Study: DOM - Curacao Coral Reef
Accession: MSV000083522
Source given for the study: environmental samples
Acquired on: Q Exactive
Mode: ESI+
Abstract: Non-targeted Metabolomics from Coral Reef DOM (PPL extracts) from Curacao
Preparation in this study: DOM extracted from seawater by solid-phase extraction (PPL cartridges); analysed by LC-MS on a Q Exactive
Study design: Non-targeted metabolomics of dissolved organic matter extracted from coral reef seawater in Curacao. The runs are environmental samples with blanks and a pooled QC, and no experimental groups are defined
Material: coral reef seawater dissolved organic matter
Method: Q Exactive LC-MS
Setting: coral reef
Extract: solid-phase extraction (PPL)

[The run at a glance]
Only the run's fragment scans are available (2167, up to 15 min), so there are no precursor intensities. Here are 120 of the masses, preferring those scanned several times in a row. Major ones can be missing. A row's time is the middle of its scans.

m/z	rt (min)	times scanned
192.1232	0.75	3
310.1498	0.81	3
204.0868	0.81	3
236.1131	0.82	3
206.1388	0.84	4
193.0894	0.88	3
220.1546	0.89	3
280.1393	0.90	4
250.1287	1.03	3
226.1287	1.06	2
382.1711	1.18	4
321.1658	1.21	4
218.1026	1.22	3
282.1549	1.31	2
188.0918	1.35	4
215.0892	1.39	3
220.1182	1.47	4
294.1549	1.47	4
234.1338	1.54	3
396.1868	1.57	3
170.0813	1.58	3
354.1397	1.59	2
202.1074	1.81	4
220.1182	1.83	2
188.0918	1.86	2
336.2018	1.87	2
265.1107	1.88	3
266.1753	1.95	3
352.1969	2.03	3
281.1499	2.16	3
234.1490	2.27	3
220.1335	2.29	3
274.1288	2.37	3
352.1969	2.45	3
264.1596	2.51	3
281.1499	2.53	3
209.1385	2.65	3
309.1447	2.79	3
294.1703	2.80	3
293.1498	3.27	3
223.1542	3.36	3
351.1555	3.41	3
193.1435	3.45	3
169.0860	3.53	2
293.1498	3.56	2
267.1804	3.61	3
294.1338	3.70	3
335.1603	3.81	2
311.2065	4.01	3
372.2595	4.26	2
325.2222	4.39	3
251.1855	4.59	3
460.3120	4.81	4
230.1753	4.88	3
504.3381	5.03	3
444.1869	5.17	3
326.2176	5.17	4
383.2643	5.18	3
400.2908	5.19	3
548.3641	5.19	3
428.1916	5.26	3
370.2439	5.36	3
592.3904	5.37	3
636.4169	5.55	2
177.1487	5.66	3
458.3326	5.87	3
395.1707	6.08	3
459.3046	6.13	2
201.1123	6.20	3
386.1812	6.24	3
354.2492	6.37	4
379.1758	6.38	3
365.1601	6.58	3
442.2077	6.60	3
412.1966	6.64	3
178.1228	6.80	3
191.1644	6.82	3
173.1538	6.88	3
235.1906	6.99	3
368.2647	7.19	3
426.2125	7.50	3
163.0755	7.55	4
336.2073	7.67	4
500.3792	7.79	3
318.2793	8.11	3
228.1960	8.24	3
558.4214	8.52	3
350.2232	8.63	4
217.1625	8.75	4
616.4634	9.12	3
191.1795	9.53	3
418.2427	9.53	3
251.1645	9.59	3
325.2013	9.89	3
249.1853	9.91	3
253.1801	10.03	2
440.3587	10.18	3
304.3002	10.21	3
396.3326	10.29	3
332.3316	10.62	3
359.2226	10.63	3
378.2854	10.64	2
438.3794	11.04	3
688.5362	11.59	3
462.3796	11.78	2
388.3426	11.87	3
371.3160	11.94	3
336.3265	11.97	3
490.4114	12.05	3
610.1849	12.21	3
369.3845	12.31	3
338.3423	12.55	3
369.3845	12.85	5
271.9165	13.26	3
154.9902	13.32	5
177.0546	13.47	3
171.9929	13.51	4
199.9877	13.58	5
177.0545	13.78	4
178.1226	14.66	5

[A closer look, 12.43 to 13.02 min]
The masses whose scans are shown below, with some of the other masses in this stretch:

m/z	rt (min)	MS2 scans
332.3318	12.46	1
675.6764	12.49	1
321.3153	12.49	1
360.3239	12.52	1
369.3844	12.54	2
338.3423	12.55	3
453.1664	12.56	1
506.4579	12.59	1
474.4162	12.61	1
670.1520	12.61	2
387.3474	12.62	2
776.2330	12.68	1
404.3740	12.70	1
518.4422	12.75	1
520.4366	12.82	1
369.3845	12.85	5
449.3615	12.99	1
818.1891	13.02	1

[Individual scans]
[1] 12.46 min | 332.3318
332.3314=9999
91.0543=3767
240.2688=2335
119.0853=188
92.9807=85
[M]+ of C23H42N; a weak lead is Benzyl-dimethyl-tetradecylammonium, CCCCCCCCCCCCCC[N+](C)(C)Cc1ccccc1 or something close to it. Likely class: Benzene and substituted derivatives.
Annotated peaks:
  332.3314 = C23H42N+ (precursor)
  240.2688 = C16H34N+ loss of C7H8
  119.0853 = C9H11+
  91.0543 = C7H7+

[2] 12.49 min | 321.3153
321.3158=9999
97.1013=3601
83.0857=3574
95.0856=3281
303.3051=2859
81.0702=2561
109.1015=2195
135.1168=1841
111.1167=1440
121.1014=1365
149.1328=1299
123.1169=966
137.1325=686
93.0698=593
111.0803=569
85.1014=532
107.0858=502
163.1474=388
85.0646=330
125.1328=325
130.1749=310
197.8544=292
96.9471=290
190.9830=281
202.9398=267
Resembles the [M+H-H2O]+ spectrum of FA 18:1 (m/z 265.2526); the precursor differs by +C4H8. Ion formula C22H41O+. Probably C4H8 more (longer chain); the site is not known. The scaffold is a hypothesis.
Annotated peaks:
  321.3158 = C22H41O+ (precursor)
  303.3051 = C22H39+ loss of H2O
  163.1474 = C12H19+
  149.1328 = C11H17+
  137.1325 = C10H17+
  135.1168 = C10H15+
  125.1328 = C9H17+
  123.1169 = C9H15+
  121.1014 = C9H13+
  111.1167 = C8H15+
  111.0803 = C7H11O+
  109.1015 = C8H13+
  107.0858 = C8H11+
  97.1013 = C7H13+
  95.0856 = C7H11+
  93.0698 = C7H9+
  85.1014 = C6H13+
  85.0646 = C5H9O+
  83.0857 = C6H11+
  81.0702 = C6H9+

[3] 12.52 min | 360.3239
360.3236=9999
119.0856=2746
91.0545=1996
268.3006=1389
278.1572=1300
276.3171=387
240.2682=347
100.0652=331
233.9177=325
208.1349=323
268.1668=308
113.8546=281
A weak lead: FA 22:1 amide, C22H43NO, [M+Na]+. Another ion of the same compound would help confirm this.
Annotated peaks:
  360.3236 = C22H43NNaO+ (precursor)
  268.3006 = C18H38N+ loss of C4H5NaO
  240.2682 = C16H34N+
  119.0856 = C9H11+
  91.0545 = C7H7+

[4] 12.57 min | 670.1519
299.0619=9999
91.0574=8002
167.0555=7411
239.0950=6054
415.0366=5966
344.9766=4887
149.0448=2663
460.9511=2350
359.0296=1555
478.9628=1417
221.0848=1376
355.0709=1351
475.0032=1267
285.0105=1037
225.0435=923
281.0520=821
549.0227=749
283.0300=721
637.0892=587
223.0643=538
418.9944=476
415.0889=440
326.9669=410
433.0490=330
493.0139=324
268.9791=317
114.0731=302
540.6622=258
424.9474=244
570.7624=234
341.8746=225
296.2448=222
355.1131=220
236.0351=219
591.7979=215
Reads as siloxane background ion.

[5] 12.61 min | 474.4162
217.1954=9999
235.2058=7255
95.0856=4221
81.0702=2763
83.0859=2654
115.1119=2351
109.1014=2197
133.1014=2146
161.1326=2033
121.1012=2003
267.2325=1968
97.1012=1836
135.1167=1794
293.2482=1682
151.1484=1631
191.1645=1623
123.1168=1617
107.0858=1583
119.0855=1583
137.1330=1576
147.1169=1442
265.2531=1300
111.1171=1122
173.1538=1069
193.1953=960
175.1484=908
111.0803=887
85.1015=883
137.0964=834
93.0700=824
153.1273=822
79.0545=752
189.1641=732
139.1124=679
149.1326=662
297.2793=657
Ranked ion formulas (unconfirmed): C27H56NO5+, score 0.77. The first would be C27H52O5 as [M+NH4]+. Assuming C27H56NO5+: fragments: 297.2793 C19H37O2+, 235.2058 C16H27O+, 217.1954 C16H25+, 193.1953 C14H25+, 191.1645 C10H23O3+, 189.1641 C14H21+, 175.1484 C13H19+, 173.1538 C10H21O2+, 161.1326 C12H17+, 153.1273 C10H17O+, 151.1484 C11H19+, 149.1326 C11H17+, 147.1169 C11H15+, 139.1124 C9H15O+, 137.1330 C10H17+, 137.0964 C9H13O+, 135.1167 C10H15+, 133.1014 C10H13+, 123.1168 C9H15+, 121.1012 C9H13+, 119.0855 C9H11+, 115.1119 C7H15O+, 111.1171 C8H15+, 111.0803 C7H11O+, 109.1014 C8H13+, 107.0858 C8H11+, 97.1012 C7H13+, 95.0856 C7H11+, 93.0700 C7H9+, 85.1015 C6H13+, 83.0859 C6H11+, 81.0702 C6H9+, 79.0545 C6H7+.

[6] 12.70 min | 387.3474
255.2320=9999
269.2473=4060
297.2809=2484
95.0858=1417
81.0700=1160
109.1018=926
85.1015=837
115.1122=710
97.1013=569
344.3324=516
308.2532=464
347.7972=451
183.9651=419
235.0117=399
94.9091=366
Ion C23H47O4+, likely [M+H]+ of C23H46O4; structure open. Likely class: Fatty Acyls.
Annotated peaks:
  269.2473 = C17H33O2+
  255.2320 = C16H31O2+
  115.1122 = C7H15O+
  109.1018 = C8H13+
  97.1013 = C7H13+
  95.0858 = C7H11+
  85.1015 = C6H13+
  81.0700 = C6H9+
Candidates for C23H46O4 [M+H]+, with the chance of each:
  2-(2-pentoxyethoxy)ethyl tetradecanoate, CCCCCCCCCCCCCC(=O)OCCOCCOCCCCC, p=12%
  something else, p=88%

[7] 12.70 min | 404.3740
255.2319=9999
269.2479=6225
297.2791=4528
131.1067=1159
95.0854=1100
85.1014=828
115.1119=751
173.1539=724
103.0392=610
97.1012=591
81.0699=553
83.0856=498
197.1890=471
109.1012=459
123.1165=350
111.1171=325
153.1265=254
Elutes with scan 6, and together they fit one molecule, C23H46O4, as [M+H]+ there and [M+NH4]+ here. The ion is then C23H50NO4+.

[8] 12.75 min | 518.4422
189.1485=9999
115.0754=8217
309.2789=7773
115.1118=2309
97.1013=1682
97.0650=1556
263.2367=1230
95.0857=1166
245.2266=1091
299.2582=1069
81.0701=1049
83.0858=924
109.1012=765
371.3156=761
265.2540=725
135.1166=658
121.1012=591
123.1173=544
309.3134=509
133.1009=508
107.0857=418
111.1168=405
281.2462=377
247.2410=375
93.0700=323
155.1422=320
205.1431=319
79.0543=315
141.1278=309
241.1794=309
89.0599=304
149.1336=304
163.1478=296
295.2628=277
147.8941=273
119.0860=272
Ion C29H60NO6+, likely [M+NH4]+ of C29H56O6; structure open. Likely class: Fatty Acyls.
Annotated peaks:
  371.3156 = C22H43O4+
  299.2582 = C18H35O3+
  263.2367 = C18H31O+
  245.2266 = C18H29+
  189.1485 = C10H21O3+
  135.1166 = C10H15+
  133.1009 = C10H13+
  123.1173 = C9H15+
  121.1012 = C9H13+
  115.1118 = C7H15O+
  115.0754 = C6H11O2+
  111.1168 = C8H15+
  109.1012 = C8H13+
  107.0857 = C8H11+
  97.1013 = C7H13+
  97.0650 = C6H9O+
  95.0857 = C7H11+
  83.0858 = C6H11+
  81.0701 = C6H9+

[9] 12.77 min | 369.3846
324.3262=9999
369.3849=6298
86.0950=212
[M+H]+ of C23H48N2O; probably Stearamidopropyl dimethylamine, CCCCCCCCCCCCCCCCCC(=O)NCCCN(C)C or a near isomer. Likely class: Fatty Acyls.
Annotated peaks:
  369.3849 = C23H49N2O+ (precursor)
  324.3262 = C21H42NO+ loss of C2H7N

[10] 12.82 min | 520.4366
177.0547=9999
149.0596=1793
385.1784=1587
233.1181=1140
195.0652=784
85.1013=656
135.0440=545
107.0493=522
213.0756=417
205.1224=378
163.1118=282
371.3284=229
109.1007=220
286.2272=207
Ion C32H58NO4+, likely [M+NH4]+ of C32H54O4; structure open.
Annotated peaks:
  233.1181 = C14H17O3+
  195.0652 = C10H11O4+
  177.0547 = C10H9O3+
  149.0596 = C9H9O2+
  135.0440 = C8H7O2+
  107.0493 = C7H7O+
  85.1013 = C6H13+

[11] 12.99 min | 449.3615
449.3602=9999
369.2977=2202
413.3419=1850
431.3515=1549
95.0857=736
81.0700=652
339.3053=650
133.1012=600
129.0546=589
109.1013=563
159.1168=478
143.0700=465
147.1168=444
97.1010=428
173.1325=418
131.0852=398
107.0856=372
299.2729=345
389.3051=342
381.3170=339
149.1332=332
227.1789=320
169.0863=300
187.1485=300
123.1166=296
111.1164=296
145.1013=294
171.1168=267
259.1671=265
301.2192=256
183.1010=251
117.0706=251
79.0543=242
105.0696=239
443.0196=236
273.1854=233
Composition C28H49O4+; not identified further.
Annotated peaks:
  449.3602 = C28H49O4+ (precursor)
  431.3515 = C28H47O3+ loss of H2O
  413.3419 = C28H45O2+ loss of 2 H2O
  389.3051 = C25H41O3+ loss of C3H8O
  339.3053 = C25H39+
  299.2729 = C22H35+
  227.1789 = C17H23+
  187.1485 = C14H19+
  183.1010 = C10H15O3+
  173.1325 = C13H17+
  171.1168 = C13H15+
  169.0863 = C9H13O3+
  159.1168 = C12H15+
  149.1332 = C11H17+
  147.1168 = C11H15+
  145.1013 = C11H13+
  143.0700 = C7H11O3+
  133.1012 = C10H13+
  131.0852 = C10H11+
  129.0546 = C6H9O3+
  123.1166 = C9H15+
  117.0706 = C9H9+
  111.1164 = C8H15+
  109.1013 = C8H13+
  107.0856 = C8H11+
  105.0696 = C8H9+
  97.1010 = C7H13+
  95.0857 = C7H11+
  81.0700 = C6H9+
  79.0543 = C6H7+

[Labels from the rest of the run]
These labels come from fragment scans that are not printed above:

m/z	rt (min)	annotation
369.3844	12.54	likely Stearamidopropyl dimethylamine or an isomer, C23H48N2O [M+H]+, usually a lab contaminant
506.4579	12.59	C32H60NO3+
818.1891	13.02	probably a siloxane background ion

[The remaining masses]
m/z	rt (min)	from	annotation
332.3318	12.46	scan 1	tentatively Benzyl-dimethyl-tetradecylammonium or an isomer, C23H42N [M]+, usually a lab contaminant
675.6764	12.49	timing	probably [2M+H]+ of the molecule that gives 360.3239 (tentatively FA 22:1 amide), usually a lab contaminant
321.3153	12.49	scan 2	C22H41O+
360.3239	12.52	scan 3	tentatively FA 22:1 amide, C22H43NO [M+Na]+, usually a lab contaminant
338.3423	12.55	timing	probably [M+H]+ of the molecule that gives 360.3239 (tentatively FA 22:1 amide), usually a lab contaminant
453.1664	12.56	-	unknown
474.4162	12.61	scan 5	unknown
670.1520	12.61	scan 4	probably a siloxane background ion
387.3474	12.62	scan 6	probably C23H46O4 [M+H]+
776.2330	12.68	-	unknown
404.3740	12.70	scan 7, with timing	probably [M+NH4]+ of the molecule that gives 387.3474 (C23H46O4)
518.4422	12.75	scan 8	probably C29H56O6 [M+NH4]+
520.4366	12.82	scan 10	probably C32H54O4 [M+NH4]+
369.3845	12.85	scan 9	likely Stearamidopropyl dimethylamine or an isomer, C23H48N2O [M+H]+, usually a lab contaminant
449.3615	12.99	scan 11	C28H49O4+

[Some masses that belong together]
- At 12.52 min, 3 masses probably come from one molecule, tentatively FA 22:1 amide (C22H43NO), usually a lab contaminant: 360.3239 [M+Na]+, 338.3423 [M+H]+ and 675.6764 [2M+H]+.
- At 12.62 min, 2 masses probably come from one molecule, C23H46O4: 387.3474 [M+H]+ and 404.3740 [M+NH4]+.